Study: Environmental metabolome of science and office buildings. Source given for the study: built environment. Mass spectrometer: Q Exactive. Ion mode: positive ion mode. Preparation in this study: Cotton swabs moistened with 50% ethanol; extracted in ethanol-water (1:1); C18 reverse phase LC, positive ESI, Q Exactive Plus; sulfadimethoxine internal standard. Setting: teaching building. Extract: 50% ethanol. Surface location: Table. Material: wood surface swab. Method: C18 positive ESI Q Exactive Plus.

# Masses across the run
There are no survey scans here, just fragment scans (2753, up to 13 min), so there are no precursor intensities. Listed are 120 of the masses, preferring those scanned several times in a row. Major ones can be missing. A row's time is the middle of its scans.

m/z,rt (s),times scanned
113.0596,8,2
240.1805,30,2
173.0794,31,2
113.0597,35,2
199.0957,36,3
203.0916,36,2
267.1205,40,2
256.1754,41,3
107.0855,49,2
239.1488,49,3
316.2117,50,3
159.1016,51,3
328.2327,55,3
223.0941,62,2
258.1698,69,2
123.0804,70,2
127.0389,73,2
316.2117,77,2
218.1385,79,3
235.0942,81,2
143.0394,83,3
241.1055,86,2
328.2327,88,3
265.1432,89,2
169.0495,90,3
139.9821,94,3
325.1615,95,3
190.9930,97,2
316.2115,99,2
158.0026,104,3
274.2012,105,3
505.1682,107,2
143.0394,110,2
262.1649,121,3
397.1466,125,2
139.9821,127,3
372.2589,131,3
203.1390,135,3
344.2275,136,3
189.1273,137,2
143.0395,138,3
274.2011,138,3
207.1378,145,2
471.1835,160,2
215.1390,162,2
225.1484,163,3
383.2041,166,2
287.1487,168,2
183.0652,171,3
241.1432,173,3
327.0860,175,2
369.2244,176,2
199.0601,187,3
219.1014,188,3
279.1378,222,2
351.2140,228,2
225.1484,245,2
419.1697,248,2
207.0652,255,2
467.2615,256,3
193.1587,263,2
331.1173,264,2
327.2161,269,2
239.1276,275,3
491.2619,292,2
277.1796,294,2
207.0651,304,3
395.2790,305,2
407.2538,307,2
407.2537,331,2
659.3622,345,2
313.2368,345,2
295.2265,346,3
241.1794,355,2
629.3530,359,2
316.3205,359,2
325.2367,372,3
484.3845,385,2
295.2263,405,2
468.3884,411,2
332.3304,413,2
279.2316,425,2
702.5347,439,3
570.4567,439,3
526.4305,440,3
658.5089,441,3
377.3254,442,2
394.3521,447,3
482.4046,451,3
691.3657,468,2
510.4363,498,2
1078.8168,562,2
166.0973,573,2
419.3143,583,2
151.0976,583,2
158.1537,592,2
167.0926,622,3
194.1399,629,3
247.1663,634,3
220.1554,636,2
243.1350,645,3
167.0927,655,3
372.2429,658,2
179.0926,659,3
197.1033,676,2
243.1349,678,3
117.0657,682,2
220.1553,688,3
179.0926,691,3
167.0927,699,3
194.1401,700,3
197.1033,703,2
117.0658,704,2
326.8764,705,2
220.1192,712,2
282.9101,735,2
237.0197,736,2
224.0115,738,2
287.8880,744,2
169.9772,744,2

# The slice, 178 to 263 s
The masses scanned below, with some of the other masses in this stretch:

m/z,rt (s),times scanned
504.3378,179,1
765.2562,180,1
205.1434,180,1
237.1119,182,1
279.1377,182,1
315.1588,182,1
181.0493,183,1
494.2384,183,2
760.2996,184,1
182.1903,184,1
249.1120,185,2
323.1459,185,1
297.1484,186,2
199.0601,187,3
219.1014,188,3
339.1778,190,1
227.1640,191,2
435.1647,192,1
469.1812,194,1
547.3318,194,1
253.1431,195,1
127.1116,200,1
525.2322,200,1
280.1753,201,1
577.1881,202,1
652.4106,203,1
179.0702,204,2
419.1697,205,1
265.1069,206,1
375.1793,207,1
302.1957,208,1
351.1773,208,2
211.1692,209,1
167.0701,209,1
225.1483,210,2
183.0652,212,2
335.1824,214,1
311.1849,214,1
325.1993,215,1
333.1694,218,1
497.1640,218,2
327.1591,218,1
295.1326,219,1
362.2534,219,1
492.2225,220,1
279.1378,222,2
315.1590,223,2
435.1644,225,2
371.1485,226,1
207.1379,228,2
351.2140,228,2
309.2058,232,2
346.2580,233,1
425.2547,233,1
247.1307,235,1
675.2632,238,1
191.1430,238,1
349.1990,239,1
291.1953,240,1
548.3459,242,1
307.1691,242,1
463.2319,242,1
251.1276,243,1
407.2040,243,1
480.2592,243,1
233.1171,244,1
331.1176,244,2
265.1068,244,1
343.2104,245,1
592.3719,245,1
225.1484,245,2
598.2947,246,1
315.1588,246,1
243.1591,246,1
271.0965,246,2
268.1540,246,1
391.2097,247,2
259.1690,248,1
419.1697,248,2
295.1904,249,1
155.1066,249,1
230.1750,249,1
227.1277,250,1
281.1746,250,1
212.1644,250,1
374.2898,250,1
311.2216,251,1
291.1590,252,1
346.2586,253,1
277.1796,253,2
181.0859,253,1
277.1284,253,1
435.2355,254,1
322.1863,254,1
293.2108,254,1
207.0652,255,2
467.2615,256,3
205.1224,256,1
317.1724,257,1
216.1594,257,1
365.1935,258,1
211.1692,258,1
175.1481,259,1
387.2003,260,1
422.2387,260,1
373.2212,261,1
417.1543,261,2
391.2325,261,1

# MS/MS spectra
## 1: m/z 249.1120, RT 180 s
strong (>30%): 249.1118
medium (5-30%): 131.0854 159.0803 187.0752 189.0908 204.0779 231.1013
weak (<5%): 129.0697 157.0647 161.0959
The ion is C14H17O4+. Confidence 1.00.
Peaks: 249.1118 C14H17O4+ precursor; 231.1013 C14H15O3+ (H2O lost); 204.0779 C12H12O3+•; 189.0908 C12H13O2+ (C2H4O2 lost); 187.0752 C12H11O2+ (C2H6O2 lost); 161.0959 C11H13O+ (C3H4O3 lost); 159.0803 C11H11O+ (C3H6O3 lost); 157.0647 C11H9O+ (C3H8O3 lost); 131.0854 C10H11+; 129.0697 C10H9+

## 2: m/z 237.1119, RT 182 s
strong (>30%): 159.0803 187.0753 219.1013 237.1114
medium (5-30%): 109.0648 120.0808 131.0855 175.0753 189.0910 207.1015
C13H17O4+ fits the precursor's mass; [M+H]+ of C13H16O4. Structure not assigned.
Peaks: 237.1114 C13H17O4+ precursor; 219.1013 C13H15O3+ (H2O lost); 207.1015 C12H15O3+ (CH2O lost); 189.0910 C12H13O2+ (CH4O2 lost); 187.0753 C12H11O2+; 175.0753 C11H11O2+ (C2H6O2 lost); 159.0803 C11H11O+ (C2H6O3 lost); 131.0855 C10H11+; 109.0648 C7H9O+

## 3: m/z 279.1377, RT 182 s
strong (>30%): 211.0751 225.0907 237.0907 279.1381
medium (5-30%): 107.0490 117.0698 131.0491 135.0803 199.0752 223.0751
The ion is C19H19O2+. Confidence 0.99.
Peaks: 279.1381 C19H19O2+ precursor; 237.0907 C16H13O2+ (C3H6 lost); 225.0907 C15H13O2+ (C4H6 lost); 223.0751 C15H11O2+ (C4H8 lost); 211.0751 C14H11O2+ (C5H8 lost); 199.0752 C13H11O2+ (C6H8 lost); 135.0803 C9H11O+; 131.0491 C9H7O+; 117.0698 C9H9+; 107.0490 C7H7O+

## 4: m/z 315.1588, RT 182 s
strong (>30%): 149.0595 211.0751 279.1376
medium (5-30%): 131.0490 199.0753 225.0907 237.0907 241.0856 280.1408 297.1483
The ion is C19H23O4+. Confidence 1.00.
Peaks: 297.1483 C19H21O3+ (H2O lost); 279.1376 C19H19O2+ (2 H2O lost); 241.0856 C15H13O3+ (C4H10O lost); 237.0907 C16H13O2+; 225.0907 C15H13O2+ (C4H10O2 lost); 211.0751 C14H11O2+; 199.0753 C13H11O2+; 149.0595 C9H9O2+; 131.0490 C9H7O+

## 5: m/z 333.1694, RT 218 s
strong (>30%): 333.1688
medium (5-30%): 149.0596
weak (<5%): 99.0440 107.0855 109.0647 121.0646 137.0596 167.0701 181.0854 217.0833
The ion is C19H25O5+. Confidence 0.99.
Peaks: 333.1688 C19H25O5+ precursor; 181.0854 C10H13O3+; 167.0701 C9H11O3+; 149.0596 C9H9O2+; 137.0596 C8H9O2+; 121.0646 C8H9O+; 109.0647 C7H9O+; 107.0855 C8H11+; 99.0440 C5H7O2+

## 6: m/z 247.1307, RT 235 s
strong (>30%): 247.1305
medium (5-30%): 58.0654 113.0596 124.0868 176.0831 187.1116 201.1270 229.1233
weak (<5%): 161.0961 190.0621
C13H20NaO3+; most likely C13H20O3 as [M+Na]+. No structure assigned. Another ion of the same compound would help confirm this. Confidence 0.84.
Peaks: 247.1305 C13H20NaO3+ precursor; 187.1116 C13H15O+; 161.0961 C11H13O+; 113.0596 C6H9O2+

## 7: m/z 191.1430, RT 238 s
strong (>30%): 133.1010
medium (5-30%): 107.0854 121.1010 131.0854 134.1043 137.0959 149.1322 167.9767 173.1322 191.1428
The ion is C13H19O+. Confidence 1.00.
Peaks: 191.1428 C13H19O+ precursor; 173.1322 C13H17+ (H2O lost); 149.1322 C11H17+ (C2H2O lost); 137.0959 C9H13O+ (C4H6 lost); 133.1010 C10H13+ (C3H6O lost); 131.0854 C10H11+ (C3H8O lost); 121.1010 C9H13+ (C4H6O lost); 107.0854 C8H11+ (C5H8O lost)

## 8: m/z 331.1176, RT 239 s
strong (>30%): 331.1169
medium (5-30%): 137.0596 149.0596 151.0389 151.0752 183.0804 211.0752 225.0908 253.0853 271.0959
Tentative composition C18H19O6+. Confidence 0.81.
Peaks: 331.1169 C18H19O6+ precursor; 271.0959 C16H15O4+ (C2H4O2 lost); 253.0853 C16H13O3+ (C2H6O3 lost); 225.0908 C15H13O2+; 211.0752 C14H11O2+; 183.0804 C13H11O+; 151.0752 C9H11O2+; 151.0389 C8H7O3+; 149.0596 C9H9O2+; 137.0596 C8H9O2+

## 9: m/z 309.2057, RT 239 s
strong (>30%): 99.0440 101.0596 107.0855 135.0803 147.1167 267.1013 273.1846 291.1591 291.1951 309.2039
The ion is C18H29O4+. Confidence 0.97.
Peaks: 309.2039 C18H29O4+ precursor; 291.1951 C18H27O3+ (H2O lost); 273.1846 C18H25O2+ (2 H2O lost); 147.1167 C11H15+; 135.0803 C9H11O+; 107.0855 C8H11+; 101.0596 C5H9O2+; 99.0440 C5H7O2+

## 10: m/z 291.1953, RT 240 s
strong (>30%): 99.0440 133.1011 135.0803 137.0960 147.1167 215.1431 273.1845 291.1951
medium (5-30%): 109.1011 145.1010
The ion is C18H27O3+. Confidence 1.00.
Peaks: 291.1951 C18H27O3+ precursor; 273.1845 C18H25O2+ (H2O lost); 215.1431 C15H19O+ (C3H8O2 lost); 147.1167 C11H15+; 145.1010 C11H13+; 137.0960 C9H13O+; 135.0803 C9H11O+; 133.1011 C10H13+; 109.1011 C8H13+; 99.0440 C5H7O2+

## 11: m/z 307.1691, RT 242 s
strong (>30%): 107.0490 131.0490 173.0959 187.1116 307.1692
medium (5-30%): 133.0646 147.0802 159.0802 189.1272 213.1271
The ion is C21H23O2+. Confidence 0.98.
Peaks: 307.1692 C21H23O2+ precursor; 213.1271 C15H17O+ (C6H6O lost); 189.1272 C13H17O+; 187.1116 C13H15O+; 173.0959 C12H13O+; 159.0802 C11H11O+; 147.0802 C10H11O+; 133.0646 C9H9O+; 131.0490 C9H7O+; 107.0490 C7H7O+

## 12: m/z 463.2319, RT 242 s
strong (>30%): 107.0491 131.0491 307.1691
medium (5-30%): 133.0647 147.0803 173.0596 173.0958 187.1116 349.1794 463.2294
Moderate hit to 2-[1,7-bis(4-hydroxyphenyl)heptan-3-yloxy]-6-(hydroxymethyl)oxane-3,4,5-triol, O1C(CO)C(O)C(O)C(O)C1OC(CCCCc1ccc(O)cc1)CCc1ccc(O)cc1; C25H34O8 as [M+H]+. The formula is firmer than the structure.
Peaks: 463.2294 C25H35O8+ precursor; 349.1794 C23H25O3+; 187.1116 C13H15O+; 173.0958 C12H13O+; 173.0596 C11H9O2+; 147.0803 C10H11O+; 133.0647 C9H9O+; 131.0491 C9H7O+; 107.0491 C7H7O+

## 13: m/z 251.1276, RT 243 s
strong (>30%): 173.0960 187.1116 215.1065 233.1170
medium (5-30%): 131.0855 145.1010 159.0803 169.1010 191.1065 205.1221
The ion is C14H19O4+. Confidence 1.00.
Peaks: 233.1170 C14H17O3+ (H2O lost); 215.1065 C14H15O2+ (2 H2O lost); 205.1221 C13H17O2+ (CH2O2 lost); 191.1065 C12H15O2+ (C2H4O2 lost); 187.1116 C13H15O+ (CH2O2 + H2O lost); 173.0960 C12H13O+ (C2H6O3 lost); 169.1010 C13H13+; 159.0803 C11H11O+ (C3H8O3 lost); 145.1010 C11H13+; 131.0855 C10H11+

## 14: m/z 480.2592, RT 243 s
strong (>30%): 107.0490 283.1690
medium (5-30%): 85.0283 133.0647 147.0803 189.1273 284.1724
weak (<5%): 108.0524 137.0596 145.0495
[M+NH4]+ of 2-[1,7-bis(4-hydroxyphenyl)heptan-3-yloxy]-6-(hydroxymethyl)oxane-3,4,5-triol (C25H34O8); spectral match. OCC1OC(OC(CCCCc2ccc(O)cc2)CCc2ccc(O)cc2)C(O)C(O)C1O Stereochemistry is not determined.
Peaks: 283.1690 C19H23O2+; 189.1273 C13H17O+; 147.0803 C10H11O+; 145.0495 C6H9O4+; 133.0647 C9H9O+; 107.0490 C7H7O+; 85.0283 C4H5O2+

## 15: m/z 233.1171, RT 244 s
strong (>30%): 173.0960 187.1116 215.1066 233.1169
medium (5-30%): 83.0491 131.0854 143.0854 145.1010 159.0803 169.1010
The ion is C14H17O3+. Confidence 1.00.
Peaks: 233.1169 C14H17O3+ precursor; 215.1066 C14H15O2+ (H2O lost); 187.1116 C13H15O+ (CH2O2 lost); 173.0960 C12H13O+ (C2H4O2 lost); 169.1010 C13H13+ (CH2O2 + H2O lost); 159.0803 C11H11O+ (C3H6O2 lost); 145.1010 C11H13+ (C3H4O3 lost); 143.0854 C11H11+ (C3H6O3 lost); 131.0854 C10H11+; 83.0491 C5H7O+

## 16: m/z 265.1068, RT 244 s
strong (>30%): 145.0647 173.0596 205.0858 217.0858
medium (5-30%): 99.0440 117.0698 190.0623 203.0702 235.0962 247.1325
The ion is C14H17O5+. Confidence 1.00.
Peaks: 235.0962 C13H15O4+ (CH2O lost); 217.0858 C13H13O3+ (CH4O2 lost); 205.0858 C12H13O3+ (C2H4O2 lost); 203.0702 C12H11O3+ (C2H6O2 lost); 190.0623 C11H10O3+•; 173.0596 C11H9O2+ (C3H8O3 lost); 145.0647 C10H9O+; 117.0698 C9H9+; 99.0440 C5H7O2+

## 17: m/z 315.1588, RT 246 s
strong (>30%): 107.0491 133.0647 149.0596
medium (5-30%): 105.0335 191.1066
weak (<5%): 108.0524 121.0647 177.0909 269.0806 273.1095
C19H22O4, [M+H]+: Platyphyllonol or an isomer (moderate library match). O=C(CCc1ccc(O)cc1)CC(O)CCc1ccc(O)cc1 The spectrum does not separate it from 1-(3,4-dihydroxyphenyl)-7-(4-hydroxyphenyl)heptan-3-one (O=C(CCCCc1ccc(O)cc1)CCc1ccc(O)c(O)c1).
Peaks: 133.0647 C9H9O+; 121.0647 C8H9O+; 107.0491 C7H7O+

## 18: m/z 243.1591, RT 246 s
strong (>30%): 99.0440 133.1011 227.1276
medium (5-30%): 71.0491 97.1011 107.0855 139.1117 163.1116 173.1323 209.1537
C13H23O4+; most likely C13H22O4 as [M+H]+. No structure assigned. Confidence 0.79.
Peaks: 227.1276 C12H19O4+ (CH4 lost); 163.1116 C11H15O+; 139.1117 C9H15O+; 133.1011 C10H13+; 107.0855 C8H11+; 99.0440 C5H7O2+; 97.1011 C7H13+; 71.0491 C4H7O+

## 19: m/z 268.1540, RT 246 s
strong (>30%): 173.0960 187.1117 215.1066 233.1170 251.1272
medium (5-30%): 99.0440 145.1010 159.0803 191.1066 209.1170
C14H22NO4+; most likely C14H18O4 as [M+NH4]+. No structure assigned. Confidence 0.99.
Peaks: 251.1272 C14H19O4+ (NH3 lost); 233.1170 C14H17O3+ (H2O + NH3 lost); 215.1066 C14H15O2+ (2 H2O + NH3 lost); 209.1170 C12H17O3+ (C2H5NO lost); 191.1066 C12H15O2+ (C2H7NO2 lost); 187.1117 C13H15O+; 173.0960 C12H13O+; 159.0803 C11H11O+; 145.1010 C11H13+; 99.0440 C5H7O2+

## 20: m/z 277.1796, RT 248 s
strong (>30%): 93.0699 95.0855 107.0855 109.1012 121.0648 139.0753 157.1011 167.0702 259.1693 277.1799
The ion is C17H25O3+. Confidence 1.00.
Peaks: 277.1799 C17H25O3+ precursor; 259.1693 C17H23O2+ (H2O lost); 167.0702 C9H11O3+; 157.1011 C12H13+; 139.0753 C8H11O2+; 121.0648 C8H9O+; 109.1012 C8H13+; 107.0855 C8H11+; 95.0855 C7H11+; 93.0699 C7H9+

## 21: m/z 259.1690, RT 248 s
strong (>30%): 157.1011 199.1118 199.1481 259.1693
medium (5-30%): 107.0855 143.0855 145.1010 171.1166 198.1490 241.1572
Tentative composition C17H23O2+. Confidence 0.80.
Peaks: 259.1693 C17H23O2+ precursor; 199.1481 C15H19+ (C2H4O2 lost); 199.1118 C14H15O+ (C3H8O lost); 171.1166 C13H15+ (C4H8O2 lost); 157.1011 C12H13+; 145.1010 C11H13+; 143.0855 C11H11+; 107.0855 C8H11+

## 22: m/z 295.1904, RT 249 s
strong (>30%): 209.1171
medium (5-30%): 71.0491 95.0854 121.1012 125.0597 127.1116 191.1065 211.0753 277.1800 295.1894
The ion is C17H27O4+. Confidence 1.00.
Peaks: 295.1894 C17H27O4+ precursor; 277.1800 C17H25O3+ (H2O lost); 209.1171 C12H17O3+ (C5H10O lost); 191.1065 C12H15O2+; 127.1116 C8H15O+; 125.0597 C7H9O2+; 121.1012 C9H13+; 95.0854 C7H11+; 71.0491 C4H7O+

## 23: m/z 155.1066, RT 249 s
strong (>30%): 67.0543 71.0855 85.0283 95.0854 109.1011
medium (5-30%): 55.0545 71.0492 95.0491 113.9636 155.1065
The ion is C9H15O2+. Confidence 1.00.
Structure candidates, most likely first: 0.10 5-pentyl-3H-furan-2-one, CCCCCC1=CCC(=O)O1 as [M+H]+; 0.06 4-oxononanoic acid, CCCCCC(=O)CCC(=O)O as [M+H-H2O]+; 0.84 something else
Peaks: 155.1065 C9H15O2+ precursor; 109.1011 C8H13+ (CH2O2 lost); 95.0854 C7H11+ (C2H4O2 lost); 95.0491 C6H7O+ (C3H8O lost); 85.0283 C4H5O2+ (C5H10 lost); 71.0855 C5H11+ (C4H4O2 lost); 71.0492 C4H7O+ (C5H8O lost); 67.0543 C5H7+ (C4H8O2 lost); 55.0545 C4H7+

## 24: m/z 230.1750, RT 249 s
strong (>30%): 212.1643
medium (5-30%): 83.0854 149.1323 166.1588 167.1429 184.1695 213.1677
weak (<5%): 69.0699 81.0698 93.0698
C12H24NO3+; most likely C12H23NO3 as [M+H]+. No structure assigned. Confidence 0.98.
Structure candidates for C12H23NO3 [M+H]+, most likely first: 0.21 12-amino-12-oxododecanoic acid, NC(=O)CCCCCCCCCCC(=O)O (in silico); 0.79 something else
Peaks: 212.1643 C12H22NO2+ (H2O lost); 184.1695 C11H22NO+ (CH2O2 lost); 167.1429 C11H19O+ (CH5NO2 lost); 166.1588 C11H20N+ (CH2O2 + H2O lost); 149.1323 C11H17+; 83.0854 C6H11+; 81.0698 C6H9+; 69.0699 C5H9+

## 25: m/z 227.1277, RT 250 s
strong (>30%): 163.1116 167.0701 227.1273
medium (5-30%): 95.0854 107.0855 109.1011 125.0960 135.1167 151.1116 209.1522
The ion is C12H19O4+. Confidence 1.00.
Peaks: 227.1273 C12H19O4+ precursor; 167.0701 C9H11O3+ (C3H8O lost); 163.1116 C11H15O+ (CH2O2 + H2O lost); 151.1116 C10H15O+ (C2H4O3 lost); 135.1167 C10H15+ (C2H4O4 lost); 125.0960 C8H13O+; 109.1011 C8H13+; 107.0855 C8H11+; 95.0854 C7H11+

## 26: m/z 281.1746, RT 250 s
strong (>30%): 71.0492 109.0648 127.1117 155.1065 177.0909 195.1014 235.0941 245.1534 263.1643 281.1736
The ion is C16H25O4+. Confidence 0.99.
Peaks: 281.1736 C16H25O4+ precursor; 263.1643 C16H23O3+ (H2O lost); 245.1534 C16H21O2+ (2 H2O lost); 195.1014 C11H15O3+ (C5H10O lost); 177.0909 C11H13O2+; 155.1065 C9H15O2+; 127.1117 C8H15O+; 109.0648 C7H9O+; 71.0492 C4H7O+

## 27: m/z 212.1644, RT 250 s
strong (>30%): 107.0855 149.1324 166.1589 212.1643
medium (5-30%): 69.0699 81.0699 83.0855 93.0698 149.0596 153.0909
Comes out with scan 24, and the two masses fit one molecule, C12H23NO3, as [M+H]+ there and [M+H-H2O]+ here. That would make the ion C12H22NO2+.
Peaks: 212.1643 C12H22NO2+ precursor; 166.1589 C11H20N+ (CH2O2 lost); 153.0909 C9H13O2+ (C3H9N lost); 149.1324 C11H17+ (CH5NO2 lost); 107.0855 C8H11+; 93.0698 C7H9+; 83.0855 C6H11+; 81.0699 C6H9+; 69.0699 C5H9+

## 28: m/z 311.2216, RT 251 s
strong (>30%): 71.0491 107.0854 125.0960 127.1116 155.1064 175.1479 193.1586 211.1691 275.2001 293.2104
The ion is C18H31O4+. Confidence 1.00.
Peaks: 293.2104 C18H29O3+ (H2O lost); 275.2001 C18H27O2+ (2 H2O lost); 211.1691 C13H23O2+; 193.1586 C13H21O+; 175.1479 C13H19+; 155.1064 C9H15O2+; 127.1116 C8H15O+; 125.0960 C8H13O+; 107.0854 C8H11+; 71.0491 C4H7O+

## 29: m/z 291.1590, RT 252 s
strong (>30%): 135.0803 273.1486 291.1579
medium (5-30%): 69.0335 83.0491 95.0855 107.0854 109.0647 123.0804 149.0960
The ion is C17H23O4+. Confidence 0.99.
Peaks: 291.1579 C17H23O4+ precursor; 273.1486 C17H21O3+ (H2O lost); 149.0960 C10H13O+; 135.0803 C9H11O+; 123.0804 C8H11O+; 109.0647 C7H9O+; 107.0854 C8H11+; 95.0855 C7H11+; 83.0491 C5H7O+; 69.0335 C4H5O+

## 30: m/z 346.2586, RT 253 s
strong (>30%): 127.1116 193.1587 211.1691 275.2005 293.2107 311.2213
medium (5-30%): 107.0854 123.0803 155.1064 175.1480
C18H36NO5+; most likely C18H32O5 as [M+NH4]+. No structure assigned. Confidence 0.92.
Peaks: 311.2213 C18H31O4+ (H2O + NH3 lost); 293.2107 C18H29O3+ (2 H2O + NH3 lost); 275.2005 C18H27O2+; 211.1691 C13H23O2+; 175.1480 C13H19+; 155.1064 C9H15O2+; 127.1116 C8H15O+; 123.0803 C8H11O+; 107.0854 C8H11+

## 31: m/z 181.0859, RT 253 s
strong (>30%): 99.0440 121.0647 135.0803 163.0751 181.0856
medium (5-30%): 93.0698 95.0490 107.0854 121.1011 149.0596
The ion is C10H13O3+. Confidence 1.00.
Peaks: 181.0856 C10H13O3+ precursor; 163.0751 C10H11O2+ (H2O lost); 149.0596 C9H9O2+ (CH4O lost); 135.0803 C9H11O+ (CH2O2 lost); 121.0647 C8H9O+ (C2H4O2 lost); 107.0854 C8H11+ (C2H2O3 lost); 99.0440 C5H7O2+ (C5H6O lost); 95.0490 C6H7O+ (C4H6O2 lost); 93.0698 C7H9+ (C3H4O3 lost)

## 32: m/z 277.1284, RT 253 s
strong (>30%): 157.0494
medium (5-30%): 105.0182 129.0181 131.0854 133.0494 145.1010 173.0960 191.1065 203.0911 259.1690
Triethyl citrate, CCOC(=O)CC(O)(CC(=O)OCC)C(=O)OCC or a close isomer (C12H20O7, [M+H]+). Confidence 0.93.
Peaks: 203.0911 C9H15O5+ (C3H6O2 lost); 157.0494 C7H9O4+; 145.1010 C11H13+; 133.0494 C5H9O4+; 131.0854 C10H11+; 129.0181 C5H5O4+; 105.0182 C3H5O4+

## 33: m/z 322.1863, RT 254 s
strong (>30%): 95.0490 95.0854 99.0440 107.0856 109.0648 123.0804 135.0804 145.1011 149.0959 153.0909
C14H28NO7+; most likely C14H24O7 as [M+NH4]+. No structure assigned. This scan alone may not settle the call. Confidence 0.75.
Peaks: 153.0909 C9H13O2+; 149.0959 C10H13O+; 145.1011 C11H13+; 135.0804 C9H11O+; 123.0804 C8H11O+; 109.0648 C7H9O+; 107.0856 C8H11+; 99.0440 C5H7O2+; 95.0854 C7H11+; 95.0490 C6H7O+

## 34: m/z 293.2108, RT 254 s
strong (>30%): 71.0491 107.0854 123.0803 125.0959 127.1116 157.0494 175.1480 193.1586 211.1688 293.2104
The ion is C18H29O3+. Confidence 1.00.
Peaks: 293.2104 C18H29O3+ precursor; 211.1688 C13H23O2+ (C5H6O lost); 193.1586 C13H21O+; 175.1480 C13H19+; 127.1116 C8H15O+; 125.0959 C8H13O+; 123.0803 C8H11O+; 107.0854 C8H11+; 71.0491 C4H7O+

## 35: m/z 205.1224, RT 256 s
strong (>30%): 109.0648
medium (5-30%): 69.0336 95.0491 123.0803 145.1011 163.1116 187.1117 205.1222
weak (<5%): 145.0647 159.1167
The ion is C13H17O2+. Confidence 1.00.
Peaks: 205.1222 C13H17O2+ precursor; 187.1117 C13H15O+ (H2O lost); 163.1116 C11H15O+ (C2H2O lost); 159.1167 C12H15+ (CH2O2 lost); 145.1011 C11H13+ (C2H4O2 lost); 145.0647 C10H9O+ (C3H8O lost); 123.0803 C8H11O+ (C5H6O lost); 109.0648 C7H9O+ (C6H8O lost); 95.0491 C6H7O+; 69.0336 C4H5O+

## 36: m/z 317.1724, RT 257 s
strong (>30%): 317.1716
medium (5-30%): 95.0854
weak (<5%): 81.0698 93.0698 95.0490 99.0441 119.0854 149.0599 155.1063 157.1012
Tentative composition C17H26NaO4+. Confidence 0.59.
Peaks: 317.1716 C17H26NaO4+ precursor; 157.1012 C12H13+; 155.1063 C9H15O2+; 149.0599 C9H9O2+; 119.0854 C9H11+; 99.0441 C5H7O2+; 95.0854 C7H11+; 95.0490 C6H7O+; 93.0698 C7H9+; 81.0698 C6H9+

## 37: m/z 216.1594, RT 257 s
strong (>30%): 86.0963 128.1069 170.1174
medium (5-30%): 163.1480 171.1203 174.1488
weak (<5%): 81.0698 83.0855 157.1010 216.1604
Best structure, with high confidence: Ethyl 3-(N-butylacetamido)propionate, CCCCN(CCC(=O)OCC)C(C)=O (C11H21NO3, [M+H]+). Confidence 0.92.
Structure candidates for C11H21NO3 [M+H]+, most likely first: 0.92 Ethyl 3-(N-butylacetamido)propionate, CCCCN(CCC(=O)OCC)C(C)=O; 0.08 something else
Peaks: 216.1604 C11H22NO3+ precursor; 174.1488 C9H20NO2+ (C2H2O lost); 170.1174 C9H16NO2+ (C2H6O lost); 128.1069 C7H14NO+ from *CN(CCCC)C(C)=O; 86.0963 C5H12N+; 83.0855 C6H11+

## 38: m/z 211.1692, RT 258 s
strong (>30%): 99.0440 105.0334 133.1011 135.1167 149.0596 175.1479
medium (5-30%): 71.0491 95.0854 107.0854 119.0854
The ion is C13H23O2+. Confidence 1.00.
Peaks: 175.1479 C13H19+ (2 H2O lost); 135.1167 C10H15+ (C3H8O2 lost); 133.1011 C10H13+; 107.0854 C8H11+; 99.0440 C5H7O2+; 95.0854 C7H11+; 71.0491 C4H7O+

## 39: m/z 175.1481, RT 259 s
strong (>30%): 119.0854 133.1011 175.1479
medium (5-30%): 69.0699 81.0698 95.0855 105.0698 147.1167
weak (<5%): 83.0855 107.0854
The ion is C13H19+. Confidence 1.00.
Structure candidates for C13H20O [M+H-H2O]+, most likely first: 0.12 2,5,5-trimethyl-1,3,6,7-tetrahydronaphthalen-2-ol, CC1(O)CC=C2C(=CCCC2(C)C)C1; 0.03 CC1=CC2=CC(O)CC(C)(C)C2CC1 (in silico); 0.85 something else
Peaks: 175.1479 C13H19+ precursor; 147.1167 C11H15+ (C2H4 lost); 133.1011 C10H13+ (C3H6 lost); 119.0854 C9H11+ (C4H8 lost); 107.0854 C8H11+ (C5H8 lost); 105.0698 C8H9+ (C5H10 lost); 95.0855 C7H11+ (C6H8 lost); 83.0855 C6H11+ (C7H8 lost); 81.0698 C6H9+ (C7H10 lost); 69.0699 C5H9+

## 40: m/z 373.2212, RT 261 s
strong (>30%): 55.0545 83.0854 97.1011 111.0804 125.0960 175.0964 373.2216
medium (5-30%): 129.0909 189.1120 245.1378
Tentative composition C19H33O7+. Confidence 0.88.
Peaks: 373.2216 C19H33O7+ precursor; 245.1378 C12H21O5+; 189.1120 C9H17O4+; 175.0964 C8H15O4+; 129.0909 C7H13O2+; 125.0960 C8H13O+; 111.0804 C7H11O+; 97.1011 C7H13+; 83.0854 C6H11+; 55.0545 C4H7+

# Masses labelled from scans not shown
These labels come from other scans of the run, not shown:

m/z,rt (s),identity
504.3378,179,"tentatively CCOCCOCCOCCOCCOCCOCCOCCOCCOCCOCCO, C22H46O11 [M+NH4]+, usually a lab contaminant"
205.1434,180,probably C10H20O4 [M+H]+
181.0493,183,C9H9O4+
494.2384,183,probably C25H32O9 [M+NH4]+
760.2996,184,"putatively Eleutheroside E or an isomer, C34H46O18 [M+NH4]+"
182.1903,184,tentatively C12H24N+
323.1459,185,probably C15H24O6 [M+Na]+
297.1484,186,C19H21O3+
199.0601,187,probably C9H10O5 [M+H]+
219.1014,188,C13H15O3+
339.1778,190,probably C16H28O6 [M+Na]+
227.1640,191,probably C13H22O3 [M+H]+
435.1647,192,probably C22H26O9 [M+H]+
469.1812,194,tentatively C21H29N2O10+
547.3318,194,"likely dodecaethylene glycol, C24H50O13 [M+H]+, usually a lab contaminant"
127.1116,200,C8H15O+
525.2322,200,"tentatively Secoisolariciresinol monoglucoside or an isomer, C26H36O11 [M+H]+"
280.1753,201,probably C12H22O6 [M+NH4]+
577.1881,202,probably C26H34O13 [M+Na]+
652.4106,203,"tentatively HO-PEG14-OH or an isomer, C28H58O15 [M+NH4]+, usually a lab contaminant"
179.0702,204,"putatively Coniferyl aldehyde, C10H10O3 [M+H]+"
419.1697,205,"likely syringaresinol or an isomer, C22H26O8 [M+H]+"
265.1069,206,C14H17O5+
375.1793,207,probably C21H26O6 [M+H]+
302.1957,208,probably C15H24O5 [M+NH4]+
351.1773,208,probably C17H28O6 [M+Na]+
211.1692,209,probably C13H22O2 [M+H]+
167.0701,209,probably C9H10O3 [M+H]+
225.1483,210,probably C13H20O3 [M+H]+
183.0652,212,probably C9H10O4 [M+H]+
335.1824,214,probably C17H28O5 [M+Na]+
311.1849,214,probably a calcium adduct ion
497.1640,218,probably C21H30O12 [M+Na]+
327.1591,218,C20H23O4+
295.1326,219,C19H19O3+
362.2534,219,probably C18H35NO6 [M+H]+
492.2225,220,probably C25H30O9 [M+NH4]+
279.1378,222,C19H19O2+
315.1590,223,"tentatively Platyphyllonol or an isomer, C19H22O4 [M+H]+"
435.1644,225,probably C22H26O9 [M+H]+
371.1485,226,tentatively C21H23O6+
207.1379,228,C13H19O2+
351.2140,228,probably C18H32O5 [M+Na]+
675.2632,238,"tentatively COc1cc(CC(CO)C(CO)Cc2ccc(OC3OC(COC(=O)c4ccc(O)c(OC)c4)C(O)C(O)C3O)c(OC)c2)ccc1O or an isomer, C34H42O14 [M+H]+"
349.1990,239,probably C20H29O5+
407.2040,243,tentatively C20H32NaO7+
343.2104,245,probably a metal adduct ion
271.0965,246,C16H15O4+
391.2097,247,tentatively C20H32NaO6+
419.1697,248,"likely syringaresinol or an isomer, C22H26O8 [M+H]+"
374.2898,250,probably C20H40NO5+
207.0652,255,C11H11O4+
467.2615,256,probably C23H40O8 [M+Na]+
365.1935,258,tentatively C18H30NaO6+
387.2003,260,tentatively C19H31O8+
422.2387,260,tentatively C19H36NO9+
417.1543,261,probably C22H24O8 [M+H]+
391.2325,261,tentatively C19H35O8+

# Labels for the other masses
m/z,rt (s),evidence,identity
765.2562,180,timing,probably [M+Na]+ of the molecule that gives 760.2996 (putatively Eleutheroside E or an isomer)
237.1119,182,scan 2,probably C13H16O4 [M+H]+
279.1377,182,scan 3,C19H19O2+
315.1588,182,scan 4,C19H23O4+
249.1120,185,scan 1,C14H17O4+
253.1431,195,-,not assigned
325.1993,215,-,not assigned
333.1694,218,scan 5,C19H25O5+
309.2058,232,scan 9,C18H29O4+
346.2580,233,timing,probably [M+NH4]+ of the molecule that gives 351.2140 (C18H32O5)
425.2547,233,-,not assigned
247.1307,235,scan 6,probably C13H20O3 [M+Na]+
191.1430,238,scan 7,C13H19O+
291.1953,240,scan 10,C18H27O3+
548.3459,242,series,"likely an ethoxylated polymer, one of a series 44.026 Da apart in neutral mass"
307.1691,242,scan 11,C21H23O2+
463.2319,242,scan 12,"tentatively 2-[1,7-bis(4-hydroxyphenyl)heptan-3-yloxy]-6-(hydroxymethyl)oxane-3,4,5-triol or an isomer, C25H34O8 [M+H]+"
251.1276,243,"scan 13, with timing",probably [M+H]+ of the molecule that gives 268.1540 (C14H18O4)
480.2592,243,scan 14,"putatively 2-[1,7-bis(4-hydroxyphenyl)heptan-3-yloxy]-6-(hydroxymethyl)oxane-3,4,5-triol or an isomer, C25H34O8 [M+NH4]+"
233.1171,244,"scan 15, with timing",probably [M+H-H2O]+ of the molecule that gives 268.1540 (C14H18O4)
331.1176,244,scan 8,tentatively C18H19O6+
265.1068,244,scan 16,C14H17O5+
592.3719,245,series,"likely an ethoxylated polymer, one of a series 44.026 Da apart in neutral mass"
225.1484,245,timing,probably [M+H-H2O]+ of the molecule that gives 243.1591 (C13H22O4)
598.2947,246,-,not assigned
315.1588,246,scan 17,"tentatively Platyphyllonol or an isomer, C19H22O4 [M+H]+"
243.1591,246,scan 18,probably C13H22O4 [M+H]+
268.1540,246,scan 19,probably C14H18O4 [M+NH4]+
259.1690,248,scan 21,tentatively C17H23O2+
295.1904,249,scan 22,C17H27O4+
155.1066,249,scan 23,C9H15O2+
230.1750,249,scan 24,probably C12H23NO3 [M+H]+
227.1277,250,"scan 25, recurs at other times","C12H19O4+ (perhaps background, or a peak's tail)"
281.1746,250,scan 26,C16H25O4+
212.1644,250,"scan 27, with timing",probably [M+H-H2O]+ of the molecule that gives 230.1750 (C12H23NO3)
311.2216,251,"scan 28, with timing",probably [M+H-H2O]+ of the molecule that gives 346.2586 (C18H32O5)
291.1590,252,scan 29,C17H23O4+
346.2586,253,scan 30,probably C18H32O5 [M+NH4]+
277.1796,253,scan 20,C17H25O3+
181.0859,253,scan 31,C10H13O3+
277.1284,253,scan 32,"Triethyl citrate or an isomer, C12H20O7 [M+H]+, usually a lab contaminant"
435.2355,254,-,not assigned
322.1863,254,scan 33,probably C14H24O7 [M+NH4]+
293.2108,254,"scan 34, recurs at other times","C18H29O3+ (perhaps background, or a peak's tail)"
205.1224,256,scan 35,C13H17O2+
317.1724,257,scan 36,tentatively C17H26NaO4+
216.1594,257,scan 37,"Ethyl 3-(N-butylacetamido)propionate, C11H21NO3 [M+H]+"
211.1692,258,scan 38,C13H23O2+
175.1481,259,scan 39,C13H19+
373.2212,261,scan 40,tentatively C19H33O7+

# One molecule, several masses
- At 184 s, 2 masses probably come from one molecule, putatively Eleutheroside E or an isomer (C34H46O18): 760.2996 [M+NH4]+ and 765.2562 [M+Na]+.
- At 228 s, 2 masses probably come from one molecule, C18H32O5: 351.2140 [M+Na]+ and 346.2580 [M+NH4]+.
- At 246 s, 2 masses probably come from one molecule, C13H22O4: 243.1591 [M+H]+ and 225.1484 [M+H-H2O]+.
- At 246 s, 3 masses probably come from one molecule, C14H18O4: 268.1540 [M+NH4]+, 251.1276 [M+H]+ and 233.1171 [M+H-H2O]+.
- At 249 s, 2 masses probably come from one molecule, C12H23NO3: 230.1750 [M+H]+ and 212.1644 [M+H-H2O]+.
- At 253 s, 2 masses probably come from one molecule, C18H32O5: 346.2586 [M+NH4]+ and 311.2216 [M+H-H2O]+.